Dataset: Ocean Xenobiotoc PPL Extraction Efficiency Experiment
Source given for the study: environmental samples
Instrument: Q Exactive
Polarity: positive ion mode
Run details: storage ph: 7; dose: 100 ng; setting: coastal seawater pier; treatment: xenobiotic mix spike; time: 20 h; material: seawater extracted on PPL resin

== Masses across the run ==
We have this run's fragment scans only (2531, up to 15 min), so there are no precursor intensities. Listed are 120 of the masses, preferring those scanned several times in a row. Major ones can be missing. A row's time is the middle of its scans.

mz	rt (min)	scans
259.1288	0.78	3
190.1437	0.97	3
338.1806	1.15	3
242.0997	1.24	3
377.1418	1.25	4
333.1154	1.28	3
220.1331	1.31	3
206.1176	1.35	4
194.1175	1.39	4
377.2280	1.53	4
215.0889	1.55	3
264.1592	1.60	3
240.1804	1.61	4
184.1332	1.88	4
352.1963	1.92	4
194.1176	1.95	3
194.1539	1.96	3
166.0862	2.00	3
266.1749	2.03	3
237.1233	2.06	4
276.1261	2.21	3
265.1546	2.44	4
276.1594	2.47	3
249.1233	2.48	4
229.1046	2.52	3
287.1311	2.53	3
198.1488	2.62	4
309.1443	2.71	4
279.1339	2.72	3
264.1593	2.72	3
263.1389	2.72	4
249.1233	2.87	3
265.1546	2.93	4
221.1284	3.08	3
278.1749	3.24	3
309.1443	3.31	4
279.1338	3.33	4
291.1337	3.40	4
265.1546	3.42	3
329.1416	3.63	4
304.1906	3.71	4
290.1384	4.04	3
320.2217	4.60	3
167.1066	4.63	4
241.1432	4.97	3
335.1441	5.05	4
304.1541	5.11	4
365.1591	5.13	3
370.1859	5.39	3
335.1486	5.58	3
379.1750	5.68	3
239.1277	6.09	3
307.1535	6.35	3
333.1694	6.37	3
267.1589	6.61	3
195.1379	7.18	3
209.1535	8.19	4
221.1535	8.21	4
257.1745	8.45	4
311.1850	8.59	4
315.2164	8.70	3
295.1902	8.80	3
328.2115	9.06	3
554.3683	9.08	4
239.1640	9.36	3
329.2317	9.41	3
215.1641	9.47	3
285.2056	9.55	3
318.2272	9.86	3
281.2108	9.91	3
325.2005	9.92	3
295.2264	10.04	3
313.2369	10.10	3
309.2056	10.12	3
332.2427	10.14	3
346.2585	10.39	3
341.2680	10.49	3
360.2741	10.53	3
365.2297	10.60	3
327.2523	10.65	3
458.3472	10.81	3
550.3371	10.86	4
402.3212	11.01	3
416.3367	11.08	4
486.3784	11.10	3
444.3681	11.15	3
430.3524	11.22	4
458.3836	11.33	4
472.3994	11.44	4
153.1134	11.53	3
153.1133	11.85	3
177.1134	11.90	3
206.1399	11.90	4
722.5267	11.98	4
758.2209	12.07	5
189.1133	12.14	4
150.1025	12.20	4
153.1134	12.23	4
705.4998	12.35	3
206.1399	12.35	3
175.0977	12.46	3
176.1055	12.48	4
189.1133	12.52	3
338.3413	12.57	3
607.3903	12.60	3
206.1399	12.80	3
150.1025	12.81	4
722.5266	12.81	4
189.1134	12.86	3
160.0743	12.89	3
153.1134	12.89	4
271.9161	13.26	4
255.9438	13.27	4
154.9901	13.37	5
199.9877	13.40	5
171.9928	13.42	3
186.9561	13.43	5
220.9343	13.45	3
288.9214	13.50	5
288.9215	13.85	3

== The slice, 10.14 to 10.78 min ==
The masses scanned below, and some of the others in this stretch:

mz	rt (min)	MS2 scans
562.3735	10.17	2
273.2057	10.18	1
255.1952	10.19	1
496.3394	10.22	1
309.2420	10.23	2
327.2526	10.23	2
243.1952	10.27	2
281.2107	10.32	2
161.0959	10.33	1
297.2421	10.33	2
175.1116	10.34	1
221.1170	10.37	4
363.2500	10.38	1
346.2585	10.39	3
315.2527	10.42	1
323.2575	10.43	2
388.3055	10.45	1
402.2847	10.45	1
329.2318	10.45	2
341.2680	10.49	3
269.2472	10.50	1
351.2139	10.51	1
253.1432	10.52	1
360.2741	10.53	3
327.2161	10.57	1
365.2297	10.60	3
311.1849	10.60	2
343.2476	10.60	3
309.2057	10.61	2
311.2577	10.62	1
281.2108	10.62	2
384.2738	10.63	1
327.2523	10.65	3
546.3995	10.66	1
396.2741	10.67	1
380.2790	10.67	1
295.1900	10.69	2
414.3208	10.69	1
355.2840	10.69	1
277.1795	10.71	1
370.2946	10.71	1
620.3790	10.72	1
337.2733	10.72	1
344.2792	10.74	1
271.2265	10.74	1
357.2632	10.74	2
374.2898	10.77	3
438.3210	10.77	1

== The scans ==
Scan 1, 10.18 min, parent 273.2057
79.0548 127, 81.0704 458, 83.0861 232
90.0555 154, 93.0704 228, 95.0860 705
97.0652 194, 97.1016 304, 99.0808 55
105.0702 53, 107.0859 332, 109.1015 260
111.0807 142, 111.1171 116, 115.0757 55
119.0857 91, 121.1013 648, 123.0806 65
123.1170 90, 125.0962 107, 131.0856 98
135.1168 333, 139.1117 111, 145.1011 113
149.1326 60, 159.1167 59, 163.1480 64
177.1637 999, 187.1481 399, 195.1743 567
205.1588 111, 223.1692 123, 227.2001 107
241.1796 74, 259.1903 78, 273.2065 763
C15H29O4+; most likely C15H28O4 as [M+H]+. No structure assigned. Class: Fatty Acyls.
Structure candidates for C15H28O4 [M+H]+, most likely first:
- 14-methoxy-14-oxotetradecanoic acid, COC(=O)CCCCCCCCCCCCC(=O)O, p=0.43
- Pentadecanedioic acid, O=C(O)CCCCCCCCCCCCCC(=O)O, p=0.06
- not listed, p=0.51
Annotated peaks:
- 79.0548 C6H7+
- 81.0704 C6H9+
- 83.0861 C6H11+
- 93.0704 C7H9+
- 95.0860 C7H11+
- 97.0652 C6H9O+
- 97.1016 C7H13+
- 99.0808 C6H11O+
- 105.0702 C8H9+
- 107.0859 C8H11+
- 109.1015 C8H13+
- 111.0807 C7H11O+
- 111.1171 C8H15+
- 115.0757 C6H11O2+
- 119.0857 C9H11+
- 123.0806 C8H11O+
- 123.1170 C9H15+
- 125.0962 C8H13O+
- 131.0856 C10H11+
- 135.1168 C10H15+
- 139.1117 C9H15O+
- 145.1011 C11H13+
- 149.1326 C11H17+
- 159.1167 C12H15+
- 163.1480 C12H19+
- 177.1637 C13H21+
- 187.1481 C14H19+
- 195.1743 C13H23O+ loss of C2H6O3
- 205.1588 C14H21O+
- 223.1692 C14H23O2+
- 227.2001 C14H27O2+ loss of CH2O2
- 241.1796 C14H25O3+ loss of CH4O
- 259.1903 C14H27O4+ loss of CH2
- 273.2065 C15H29O4+ precursor

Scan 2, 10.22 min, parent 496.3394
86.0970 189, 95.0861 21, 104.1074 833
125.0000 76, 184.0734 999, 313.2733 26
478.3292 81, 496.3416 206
LPC 16:0, C24H50NO7P, [M+H]+; lysophosphatidylcholine by its class-specific fragments.
Annotated peaks:
- 86.0970 C5H12N+
- 104.1074 C5H14NO+
- 125.0000 C2H6O4P+
- 184.0734 C5H15NO4P+
- 478.3292 C24H49NO6P+ loss of H2O
- 496.3416 C24H51NO7P+ precursor

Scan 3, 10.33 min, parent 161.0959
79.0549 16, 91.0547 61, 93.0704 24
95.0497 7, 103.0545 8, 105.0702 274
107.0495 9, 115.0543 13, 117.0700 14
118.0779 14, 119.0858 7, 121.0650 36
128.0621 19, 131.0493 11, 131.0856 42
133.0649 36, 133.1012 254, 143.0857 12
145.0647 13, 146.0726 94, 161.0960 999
The ion is C11H13O+.
Annotated peaks:
- 79.0549 C6H7+ loss of C5H6O
- 91.0547 C7H7+ loss of C4H6O
- 93.0704 C7H9+ loss of C4H4O
- 105.0702 C8H9+ loss of C3H4O
- 115.0543 C9H7+ loss of C2H6O
- 117.0700 C9H9+ loss of C2H4O
- 121.0650 C8H9O+ loss of C3H4
- 131.0856 C10H11+ loss of CH2O
- 133.0649 C9H9O+ loss of C2H4
- 143.0857 C11H11+ loss of H2O
- 145.0647 C10H9O+ loss of CH4
- 146.0726 C10H10O+•
- 161.0960 C11H13O+ precursor

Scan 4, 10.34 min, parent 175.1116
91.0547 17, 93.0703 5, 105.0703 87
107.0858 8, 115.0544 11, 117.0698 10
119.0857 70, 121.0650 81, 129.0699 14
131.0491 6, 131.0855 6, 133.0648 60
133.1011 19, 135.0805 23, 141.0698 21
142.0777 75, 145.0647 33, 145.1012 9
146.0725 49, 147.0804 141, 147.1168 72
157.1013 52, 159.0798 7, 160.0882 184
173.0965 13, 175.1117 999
The ion is C12H15O+.
Annotated peaks:
- 91.0547 C7H7+ loss of C5H8O
- 105.0703 C8H9+ loss of C4H6O
- 107.0858 C8H11+ loss of C4H4O
- 115.0544 C9H7+ loss of C3H8O
- 117.0698 C9H9+ loss of C3H6O
- 119.0857 C9H11+ loss of C3H4O
- 121.0650 C8H9O+ loss of C4H6
- 129.0699 C10H9+ loss of C2H6O
- 133.0648 C9H9O+ loss of C3H6
- 135.0805 C9H11O+ loss of C3H4
- 141.0698 C11H9+
- 142.0777 C11H10+•
- 145.0647 C10H9O+ loss of C2H6
- 145.1012 C11H13+ loss of CH2O
- 146.0725 C10H10O+•
- 147.0804 C10H11O+ loss of C2H4
- 147.1168 C11H15+ loss of CO
- 157.1013 C12H13+ loss of H2O
- 160.0882 C11H12O+•
- 175.1117 C12H15O+ precursor

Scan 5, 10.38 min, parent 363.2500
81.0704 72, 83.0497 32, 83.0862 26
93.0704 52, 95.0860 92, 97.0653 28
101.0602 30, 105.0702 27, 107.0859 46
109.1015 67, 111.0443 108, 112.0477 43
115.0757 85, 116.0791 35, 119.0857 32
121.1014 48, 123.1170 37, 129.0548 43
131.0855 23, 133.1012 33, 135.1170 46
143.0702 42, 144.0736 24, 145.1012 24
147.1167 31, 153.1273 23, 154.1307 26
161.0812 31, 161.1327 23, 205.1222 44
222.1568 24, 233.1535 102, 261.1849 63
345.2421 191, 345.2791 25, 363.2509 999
The ion is C20H36NaO4+. Another ion of the same compound would help confirm this.
Annotated peaks:
- 81.0704 C6H9+
- 83.0497 C5H7O+
- 83.0862 C6H11+
- 93.0704 C7H9+
- 95.0860 C7H11+
- 97.0653 C6H9O+
- 101.0602 C5H9O2+
- 105.0702 C8H9+
- 107.0859 C8H11+
- 109.1015 C8H13+
- 111.0443 C6H7O2+
- 115.0757 C6H11O2+
- 119.0857 C9H11+
- 123.1170 C9H15+
- 129.0548 C6H9O3+
- 131.0855 C10H11+
- 135.1170 C10H15+
- 143.0702 C7H11O3+
- 145.1012 C11H13+
- 147.1167 C11H15+
- 153.1273 C10H17O+
- 161.0812 C7H13O4+
- 161.1327 C12H17+
- 261.1849 C17H25O2+
- 363.2509 C20H36NaO4+ precursor

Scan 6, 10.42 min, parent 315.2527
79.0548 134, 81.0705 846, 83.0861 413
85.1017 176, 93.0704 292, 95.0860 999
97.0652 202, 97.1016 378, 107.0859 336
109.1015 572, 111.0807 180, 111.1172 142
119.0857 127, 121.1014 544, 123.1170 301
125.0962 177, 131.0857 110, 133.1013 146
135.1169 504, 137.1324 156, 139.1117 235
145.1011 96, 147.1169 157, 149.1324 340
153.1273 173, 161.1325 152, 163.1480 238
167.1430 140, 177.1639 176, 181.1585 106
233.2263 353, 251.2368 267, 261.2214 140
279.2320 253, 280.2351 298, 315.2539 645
[M+H]+ of C18H34O4; a weak lead is Octadecanedioic acid, O=C(O)CCCCCCCCCCCCCCCCC(=O)O or something close to it.
Annotated peaks:
- 79.0548 C6H7+
- 81.0705 C6H9+
- 83.0861 C6H11+
- 85.1017 C6H13+
- 93.0704 C7H9+
- 95.0860 C7H11+
- 97.0652 C6H9O+
- 97.1016 C7H13+
- 107.0859 C8H11+
- 109.1015 C8H13+
- 111.0807 C7H11O+
- 111.1172 C8H15+
- 119.0857 C9H11+
- 123.1170 C9H15+
- 125.0962 C8H13O+
- 131.0857 C10H11+
- 135.1169 C10H15+
- 137.1324 C10H17+
- 139.1117 C9H15O+
- 145.1011 C11H13+
- 147.1169 C11H15+
- 149.1324 C11H17+
- 153.1273 C10H17O+
- 161.1325 C12H17+
- 163.1480 C12H19+
- 167.1430 C11H19O+
- 181.1585 C12H21O+
- 233.2263 C17H29+
- 251.2368 C17H31O+ loss of CH2O2 + H2O
- 261.2214 C18H29O+ loss of 3 H2O
- 279.2320 C18H31O2+ loss of 2 H2O
- 315.2539 C18H35O4+ precursor

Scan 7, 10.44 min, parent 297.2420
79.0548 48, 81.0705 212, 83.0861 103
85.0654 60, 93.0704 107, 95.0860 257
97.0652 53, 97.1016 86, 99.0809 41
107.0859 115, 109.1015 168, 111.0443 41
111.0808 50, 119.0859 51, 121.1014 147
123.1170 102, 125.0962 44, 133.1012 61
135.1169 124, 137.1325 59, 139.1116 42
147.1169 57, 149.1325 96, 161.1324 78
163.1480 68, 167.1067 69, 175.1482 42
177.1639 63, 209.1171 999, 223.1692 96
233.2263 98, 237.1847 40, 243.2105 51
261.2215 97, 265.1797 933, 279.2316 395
The ion is C18H33O3+.

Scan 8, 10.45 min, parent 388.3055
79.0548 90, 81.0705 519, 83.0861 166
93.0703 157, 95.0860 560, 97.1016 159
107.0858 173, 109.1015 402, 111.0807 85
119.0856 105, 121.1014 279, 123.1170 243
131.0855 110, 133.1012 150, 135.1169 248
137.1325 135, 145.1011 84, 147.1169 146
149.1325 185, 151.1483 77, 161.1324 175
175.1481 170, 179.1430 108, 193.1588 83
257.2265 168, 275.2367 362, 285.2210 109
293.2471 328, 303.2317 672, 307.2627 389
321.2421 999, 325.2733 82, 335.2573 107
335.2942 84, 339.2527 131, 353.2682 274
C21H42NO5+; most likely C21H38O5 as [M+NH4]+. No structure assigned.
Annotated peaks:
- 79.0548 C6H7+
- 81.0705 C6H9+
- 83.0861 C6H11+
- 93.0703 C7H9+
- 95.0860 C7H11+
- 97.1016 C7H13+
- 107.0858 C8H11+
- 109.1015 C8H13+
- 111.0807 C7H11O+
- 119.0856 C9H11+
- 123.1170 C9H15+
- 131.0855 C10H11+
- 135.1169 C10H15+
- 137.1325 C10H17+
- 145.1011 C11H13+
- 147.1169 C11H15+
- 149.1325 C11H17+
- 151.1483 C11H19+
- 161.1324 C12H17+
- 175.1481 C13H19+
- 179.1430 C12H19O+
- 193.1588 C13H21O+
- 257.2265 C19H29+
- 275.2367 C19H31O+
- 303.2317 C20H31O2+

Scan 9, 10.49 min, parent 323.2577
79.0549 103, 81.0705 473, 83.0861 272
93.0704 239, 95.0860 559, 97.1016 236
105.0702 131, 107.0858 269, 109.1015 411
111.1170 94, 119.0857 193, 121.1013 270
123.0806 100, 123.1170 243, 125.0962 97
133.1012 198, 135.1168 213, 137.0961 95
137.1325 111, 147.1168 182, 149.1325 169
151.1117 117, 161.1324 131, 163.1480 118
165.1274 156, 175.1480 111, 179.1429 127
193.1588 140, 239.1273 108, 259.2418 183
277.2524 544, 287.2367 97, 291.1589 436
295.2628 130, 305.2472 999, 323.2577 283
C20H35O3+; most likely C20H34O3 as [M+H]+. No structure assigned.
Annotated peaks:
- 79.0549 C6H7+
- 81.0705 C6H9+
- 83.0861 C6H11+
- 93.0704 C7H9+
- 95.0860 C7H11+
- 97.1016 C7H13+
- 105.0702 C8H9+
- 107.0858 C8H11+
- 109.1015 C8H13+
- 111.1170 C8H15+
- 119.0857 C9H11+
- 123.0806 C8H11O+
- 123.1170 C9H15+
- 125.0962 C8H13O+
- 135.1168 C10H15+
- 137.0961 C9H13O+
- 137.1325 C10H17+
- 147.1168 C11H15+
- 149.1325 C11H17+
- 151.1117 C10H15O+
- 161.1324 C12H17+
- 163.1480 C12H19+
- 165.1274 C11H17O+
- 175.1480 C13H19+
- 179.1429 C12H19O+
- 193.1588 C13H21O+
- 259.2418 C19H31+ loss of CH2O2 + H2O
- 277.2524 C19H33O+ loss of CH2O2
- 323.2577 C20H35O3+ precursor

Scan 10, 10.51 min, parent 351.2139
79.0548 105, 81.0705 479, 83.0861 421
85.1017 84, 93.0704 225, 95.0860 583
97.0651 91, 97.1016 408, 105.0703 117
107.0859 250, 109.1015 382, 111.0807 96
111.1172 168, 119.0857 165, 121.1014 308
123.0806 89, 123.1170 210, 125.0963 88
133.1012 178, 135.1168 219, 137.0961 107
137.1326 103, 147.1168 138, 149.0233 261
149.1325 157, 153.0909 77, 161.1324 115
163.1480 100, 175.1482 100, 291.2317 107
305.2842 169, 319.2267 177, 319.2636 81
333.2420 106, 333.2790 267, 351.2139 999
Tentative composition C18H32NaO5+.
Annotated peaks:
- 79.0548 C6H7+
- 81.0705 C6H9+
- 83.0861 C6H11+
- 85.1017 C6H13+
- 93.0704 C7H9+
- 95.0860 C7H11+
- 97.0651 C6H9O+
- 97.1016 C7H13+
- 105.0703 C8H9+
- 107.0859 C8H11+
- 109.1015 C8H13+
- 111.0807 C7H11O+
- 111.1172 C8H15+
- 119.0857 C9H11+
- 123.0806 C8H11O+
- 123.1170 C9H15+
- 125.0963 C8H13O+
- 135.1168 C10H15+
- 137.0961 C9H13O+
- 137.1326 C10H17+
- 147.1168 C11H15+
- 149.1325 C11H17+
- 153.0909 C9H13O2+
- 161.1324 C12H17+
- 163.1480 C12H19+
- 175.1482 C13H19+
- 351.2139 C18H32NaO5+ precursor

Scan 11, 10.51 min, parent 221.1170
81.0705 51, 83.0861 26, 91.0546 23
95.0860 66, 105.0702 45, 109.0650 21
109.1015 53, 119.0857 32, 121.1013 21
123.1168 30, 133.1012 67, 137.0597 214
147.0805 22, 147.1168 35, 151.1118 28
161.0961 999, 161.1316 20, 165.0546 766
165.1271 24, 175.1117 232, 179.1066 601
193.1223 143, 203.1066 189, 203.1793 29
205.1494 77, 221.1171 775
C13H17O3+; most likely C13H16O3 as [M+H]+. No structure assigned.
Structure candidates for C13H16O3 [M+H]+, most likely first:
- CC(=O)C=CC12OC1(C)C=CC(=O)C2(C)C, p=0.24
- 7-tert-butyl-1-oxaspiro[4.5]deca-6,9-diene-2,8-dione, CC(C)(C)C1=CC2(C=CC1=O)CCC(=O)O2, p=0.05
- not listed, p=0.71
Annotated peaks:
- 81.0705 C6H9+
- 95.0860 C7H11+
- 105.0702 C8H9+
- 109.1015 C8H13+
- 137.0597 C8H9O2+ loss of C5H8O
- 161.0961 C11H13O+ loss of C2H4O2
- 165.0546 C9H9O3+ loss of C4H8
- 175.1117 C12H15O+ loss of CH2O2
- 179.1066 C11H15O2+ loss of C2H2O
- 193.1223 C12H17O2+ loss of CO
- 203.1066 C13H15O2+ loss of H2O
- 221.1171 C13H17O3+ precursor

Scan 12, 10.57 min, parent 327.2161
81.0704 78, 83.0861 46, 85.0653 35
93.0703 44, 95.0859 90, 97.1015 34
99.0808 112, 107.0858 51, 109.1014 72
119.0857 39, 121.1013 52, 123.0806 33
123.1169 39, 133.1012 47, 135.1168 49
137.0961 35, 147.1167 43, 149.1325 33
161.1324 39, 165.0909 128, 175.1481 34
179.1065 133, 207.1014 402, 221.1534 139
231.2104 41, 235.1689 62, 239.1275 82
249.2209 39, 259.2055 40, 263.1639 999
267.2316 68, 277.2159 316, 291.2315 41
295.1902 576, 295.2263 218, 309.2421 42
Tentative composition C18H31O5+.
Annotated peaks:
- 81.0704 C6H9+
- 83.0861 C6H11+
- 93.0703 C7H9+
- 95.0859 C7H11+
- 99.0808 C6H11O+
- 107.0858 C8H11+
- 109.1014 C8H13+
- 135.1168 C10H15+
- 147.1167 C11H15+
- 165.0909 C10H13O2+
- 179.1065 C11H15O2+
- 221.1534 C14H21O2+
- 231.2104 C17H27+ loss of CH4O5
- 235.1689 C15H23O2+ loss of C3H8O3
- 239.1275 C13H19O4+ loss of C5H12O
- 263.1639 C16H23O3+
- 295.1902 C17H27O4+ loss of CH4O

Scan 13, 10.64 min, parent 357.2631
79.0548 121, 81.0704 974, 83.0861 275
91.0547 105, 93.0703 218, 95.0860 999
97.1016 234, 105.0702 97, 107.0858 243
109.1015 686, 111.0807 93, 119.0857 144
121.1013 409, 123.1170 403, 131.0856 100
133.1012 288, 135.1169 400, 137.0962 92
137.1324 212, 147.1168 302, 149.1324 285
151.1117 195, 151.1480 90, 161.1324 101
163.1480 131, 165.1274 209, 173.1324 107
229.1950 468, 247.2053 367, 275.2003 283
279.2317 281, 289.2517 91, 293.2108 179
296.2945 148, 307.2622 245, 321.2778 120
C20H37O5+; most likely C20H36O5 as [M+H]+. No structure assigned.
Annotated peaks:
- 79.0548 C6H7+
- 81.0704 C6H9+
- 83.0861 C6H11+
- 91.0547 C7H7+
- 93.0703 C7H9+
- 95.0860 C7H11+
- 97.1016 C7H13+
- 105.0702 C8H9+
- 107.0858 C8H11+
- 109.1015 C8H13+
- 111.0807 C7H11O+
- 119.0857 C9H11+
- 123.1170 C9H15+
- 131.0856 C10H11+
- 135.1169 C10H15+
- 137.0962 C9H13O+
- 137.1324 C10H17+
- 147.1168 C11H15+
- 149.1324 C11H17+
- 151.1117 C10H15O+
- 151.1480 C11H19+
- 161.1324 C12H17+
- 163.1480 C12H19+
- 165.1274 C11H17O+
- 173.1324 C13H17+
- 229.1950 C17H25+
- 247.2053 C17H27O+
- 275.2003 C18H27O2+
- 279.2317 C18H31O2+ loss of C2H6O3

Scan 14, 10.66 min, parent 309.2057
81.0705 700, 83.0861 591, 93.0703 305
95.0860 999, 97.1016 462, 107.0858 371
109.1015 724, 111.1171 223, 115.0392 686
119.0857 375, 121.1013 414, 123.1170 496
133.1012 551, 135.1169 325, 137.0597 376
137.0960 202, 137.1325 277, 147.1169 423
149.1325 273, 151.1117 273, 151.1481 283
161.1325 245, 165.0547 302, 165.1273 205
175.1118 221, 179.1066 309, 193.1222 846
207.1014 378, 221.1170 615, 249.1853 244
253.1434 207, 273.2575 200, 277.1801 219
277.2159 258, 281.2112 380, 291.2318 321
The ion is C18H29O4+. A better scan would help confirm this.
Annotated peaks:
- 81.0705 C6H9+
- 83.0861 C6H11+
- 93.0703 C7H9+
- 95.0860 C7H11+
- 97.1016 C7H13+
- 107.0858 C8H11+
- 109.1015 C8H13+
- 111.1171 C8H15+
- 115.0392 C5H7O3+
- 119.0857 C9H11+
- 123.1170 C9H15+
- 135.1169 C10H15+
- 137.0597 C8H9O2+
- 137.0960 C9H13O+
- 137.1325 C10H17+
- 147.1169 C11H15+
- 149.1325 C11H17+
- 151.1117 C10H15O+
- 151.1481 C11H19+
- 161.1325 C12H17+
- 165.0547 C9H9O3+
- 165.1273 C11H17O+
- 175.1118 C12H15O+
- 179.1066 C11H15O2+
- 193.1222 C12H17O2+
- 207.1014 C12H15O3+
- 221.1170 C13H17O3+ loss of C5H12O
- 249.1853 C16H25O2+ loss of C2H4O2
- 253.1434 C14H21O4+ loss of C4H8
- 277.1801 C17H25O3+ loss of CH4O
- 281.2112 C17H29O3+ loss of CO

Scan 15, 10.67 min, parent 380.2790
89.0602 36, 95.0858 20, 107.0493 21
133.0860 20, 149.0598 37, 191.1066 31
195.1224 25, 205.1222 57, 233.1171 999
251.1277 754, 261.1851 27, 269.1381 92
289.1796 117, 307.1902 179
C22H38NO4+; most likely C22H34O4 as [M+NH4]+. No structure assigned.

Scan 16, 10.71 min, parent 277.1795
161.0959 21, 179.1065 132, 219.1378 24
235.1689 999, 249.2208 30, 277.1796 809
C17H25O3+; most likely C17H24O3 as [M+H]+. No structure assigned.
Structure candidates for C17H24O3 [M+H]+, most likely first:
- (3,6-ditert-butyl-2-formylphenyl) acetate, CC(=O)Oc1c(C(C)(C)C)ccc(C(C)(C)C)c1C=O, p=0.09
- (2,6-ditert-butyl-4-formylphenyl) acetate, CC(=O)Oc1c(C(C)(C)C)cc(C=O)cc1C(C)(C)C, p=0.04
- CC(=O)OC=C1C=C(C(C)(C)C)C(=O)C(C(C)(C)C)=C1, p=0.03
- not listed, p=0.84
Annotated peaks:
- 179.1065 C11H15O2+ loss of C6H10O
- 235.1689 C15H23O2+ loss of C2H2O
- 277.1796 C17H25O3+ precursor

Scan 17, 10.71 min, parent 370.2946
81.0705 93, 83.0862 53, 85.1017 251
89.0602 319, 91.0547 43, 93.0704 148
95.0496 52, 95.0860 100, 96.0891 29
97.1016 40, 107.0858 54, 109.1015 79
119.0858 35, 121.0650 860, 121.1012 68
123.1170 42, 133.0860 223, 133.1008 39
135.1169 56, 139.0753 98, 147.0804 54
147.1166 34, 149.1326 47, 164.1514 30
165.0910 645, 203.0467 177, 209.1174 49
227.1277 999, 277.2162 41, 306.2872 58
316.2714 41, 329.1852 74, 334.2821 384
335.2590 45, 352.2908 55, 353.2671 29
C21H40NO4+; most likely C21H36O4 as [M+NH4]+. No structure assigned.
Structure candidates for C21H36O4 [M+NH4]+, most likely first:
- CCCCCCC(C)(C)c1ccc(OCCOCCOCCO)cc1, p=0.29
- not listed, p=0.71
Annotated peaks:
- 81.0705 C6H9+
- 83.0862 C6H11+
- 85.1017 C6H13+
- 91.0547 C7H7+
- 93.0704 C7H9+
- 95.0496 C6H7O+
- 95.0860 C7H11+
- 97.1016 C7H13+
- 107.0858 C8H11+
- 109.1015 C8H13+
- 121.0650 C8H9O+
- 123.1170 C9H15+
- 135.1169 C10H15+
- 139.0753 C8H11O2+
- 147.0804 C10H11O+
- 149.1326 C11H17+
- 165.0910 C10H13O2+
- 227.1277 C12H19O4+
- 277.2162 C18H29O2+
- 335.2590 C21H35O3+ loss of H2O + NH3

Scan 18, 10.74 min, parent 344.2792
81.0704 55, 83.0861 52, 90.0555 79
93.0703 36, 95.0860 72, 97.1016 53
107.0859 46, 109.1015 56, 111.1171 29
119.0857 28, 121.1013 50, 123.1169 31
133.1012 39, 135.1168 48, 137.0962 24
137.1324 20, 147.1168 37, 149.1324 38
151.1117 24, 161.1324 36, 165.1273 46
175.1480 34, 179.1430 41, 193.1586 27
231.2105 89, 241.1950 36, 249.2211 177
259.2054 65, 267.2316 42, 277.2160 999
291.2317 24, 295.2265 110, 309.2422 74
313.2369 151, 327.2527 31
C19H38NO4+; most likely C19H34O4 as [M+NH4]+. No structure assigned.
Annotated peaks:
- 81.0704 C6H9+
- 83.0861 C6H11+
- 95.0860 C7H11+
- 97.1016 C7H13+
- 107.0859 C8H11+
- 109.1015 C8H13+
- 135.1168 C10H15+
- 165.1273 C11H17O+
- 179.1430 C12H19O+
- 231.2105 C17H27+
- 249.2211 C17H29O+
- 259.2054 C18H27O+
- 267.2316 C17H31O2+ loss of C2H7NO2
- 277.2160 C18H29O2+

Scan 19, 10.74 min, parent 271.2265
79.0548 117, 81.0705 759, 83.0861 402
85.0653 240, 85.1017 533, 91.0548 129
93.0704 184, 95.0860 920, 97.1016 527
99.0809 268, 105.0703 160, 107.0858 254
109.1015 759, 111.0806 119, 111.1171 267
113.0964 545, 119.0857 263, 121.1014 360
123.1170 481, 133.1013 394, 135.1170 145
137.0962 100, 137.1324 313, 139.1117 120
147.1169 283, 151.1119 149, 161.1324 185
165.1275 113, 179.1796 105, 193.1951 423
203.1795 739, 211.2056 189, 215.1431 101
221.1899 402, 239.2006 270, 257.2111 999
The ion is C16H31O3+.
Annotated peaks:
- 79.0548 C6H7+
- 81.0705 C6H9+
- 83.0861 C6H11+
- 85.0653 C5H9O+
- 85.1017 C6H13+
- 91.0548 C7H7+
- 93.0704 C7H9+
- 95.0860 C7H11+
- 97.1016 C7H13+
- 99.0809 C6H11O+
- 105.0703 C8H9+
- 107.0858 C8H11+
- 109.1015 C8H13+
- 111.0806 C7H11O+
- 111.1171 C8H15+
- 113.0964 C7H13O+
- 119.0857 C9H11+
- 123.1170 C9H15+
- 135.1170 C10H15+
- 137.0962 C9H13O+
- 137.1324 C10H17+
- 139.1117 C9H15O+
- 147.1169 C11H15+
- 179.1796 C13H23+ loss of C3H8O3
- 193.1951 C14H25+ loss of C2H6O3
- 203.1795 C15H23+
- 211.2056 C14H27O+ loss of C2H4O2
- 221.1899 C15H25O+
- 239.2006 C15H27O2+ loss of CH4O
- 257.2111 C15H29O3+ loss of CH2

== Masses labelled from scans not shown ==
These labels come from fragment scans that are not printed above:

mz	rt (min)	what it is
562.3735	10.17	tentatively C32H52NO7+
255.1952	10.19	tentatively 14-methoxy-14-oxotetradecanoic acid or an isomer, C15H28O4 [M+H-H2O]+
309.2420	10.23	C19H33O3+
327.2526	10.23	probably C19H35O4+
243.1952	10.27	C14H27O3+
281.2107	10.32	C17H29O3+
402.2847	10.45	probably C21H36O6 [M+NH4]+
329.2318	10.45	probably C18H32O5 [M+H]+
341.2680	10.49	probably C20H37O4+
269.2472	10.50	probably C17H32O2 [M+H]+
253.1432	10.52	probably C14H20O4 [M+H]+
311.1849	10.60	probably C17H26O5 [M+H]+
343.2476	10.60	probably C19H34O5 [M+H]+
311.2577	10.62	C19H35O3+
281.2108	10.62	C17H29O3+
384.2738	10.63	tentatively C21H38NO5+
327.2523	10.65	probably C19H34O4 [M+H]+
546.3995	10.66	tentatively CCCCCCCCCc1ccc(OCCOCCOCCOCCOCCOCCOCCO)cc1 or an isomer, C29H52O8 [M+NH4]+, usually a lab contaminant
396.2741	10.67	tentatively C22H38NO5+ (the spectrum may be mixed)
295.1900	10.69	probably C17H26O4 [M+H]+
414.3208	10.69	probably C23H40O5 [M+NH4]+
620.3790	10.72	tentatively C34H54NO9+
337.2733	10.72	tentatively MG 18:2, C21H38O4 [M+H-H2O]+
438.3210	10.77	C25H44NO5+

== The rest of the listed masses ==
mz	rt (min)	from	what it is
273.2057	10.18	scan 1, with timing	probably [M+H]+ of the molecule that gives 255.1952 (tentatively 14-methoxy-14-oxotetradecanoic acid or an isomer)
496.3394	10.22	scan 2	LPC 16:0, C24H50NO7P [M+H]+
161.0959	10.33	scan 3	C11H13O+
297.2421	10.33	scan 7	probably C18H33O3+
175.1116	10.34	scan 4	C12H15O+
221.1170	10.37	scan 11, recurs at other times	probably C13H16O3 [M+H]+ (perhaps background, or a peak's tail)
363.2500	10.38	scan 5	probably C20H36NaO4+
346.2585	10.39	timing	probably [M+NH4]+ of the molecule that gives 329.2318 (C18H32O5)
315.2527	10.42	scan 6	tentatively Octadecanedioic acid or an isomer, C18H34O4 [M+H]+
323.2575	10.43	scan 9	probably C20H34O3 [M+H]+
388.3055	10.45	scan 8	probably C21H38O5 [M+NH4]+
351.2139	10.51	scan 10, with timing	probably [M+Na]+ of the molecule that gives 329.2318 (C18H32O5)
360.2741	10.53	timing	probably [M+NH4]+ of the molecule that gives 343.2476 (C19H34O5)
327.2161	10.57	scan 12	tentatively C18H31O5+
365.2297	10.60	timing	probably [M+Na]+ of the molecule that gives 343.2476 (C19H34O5)
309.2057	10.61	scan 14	probably C18H29O4+
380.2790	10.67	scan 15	probably C22H34O4 [M+NH4]+
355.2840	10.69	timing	probably [M+H]+ of the molecule that gives 337.2733 (tentatively MG 18:2)
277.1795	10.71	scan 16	probably C17H24O3 [M+H]+
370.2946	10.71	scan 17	probably C21H36O4 [M+NH4]+
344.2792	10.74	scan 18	probably C19H34O4 [M+NH4]+
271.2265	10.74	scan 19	C16H31O3+
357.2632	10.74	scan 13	probably C20H36O5 [M+H]+
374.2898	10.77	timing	probably [M+NH4]+ of the molecule that gives 357.2632 (C20H36O5)

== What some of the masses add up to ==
- At 10.19 min, 2 masses probably come from one molecule, tentatively 14-methoxy-14-oxotetradecanoic acid or an isomer (C15H28O4): 255.1952 [M+H-H2O]+ and 273.2057 [M+H]+.
- At 10.45 min, 3 masses probably come from one molecule, C18H32O5: 329.2318 [M+H]+, 351.2139 [M+Na]+ and 346.2585 [M+NH4]+.
- At 10.60 min, 3 masses probably come from one molecule, C19H34O5: 343.2476 [M+H]+, 365.2297 [M+Na]+ and 360.2741 [M+NH4]+.
- At 10.72 min, 2 masses probably come from one molecule, tentatively MG 18:2 (C21H38O4): 337.2733 [M+H-H2O]+ and 355.2840 [M+H]+.
- At 10.74 min, 2 masses probably come from one molecule, C20H36O5: 357.2632 [M+H]+ and 374.2898 [M+NH4]+.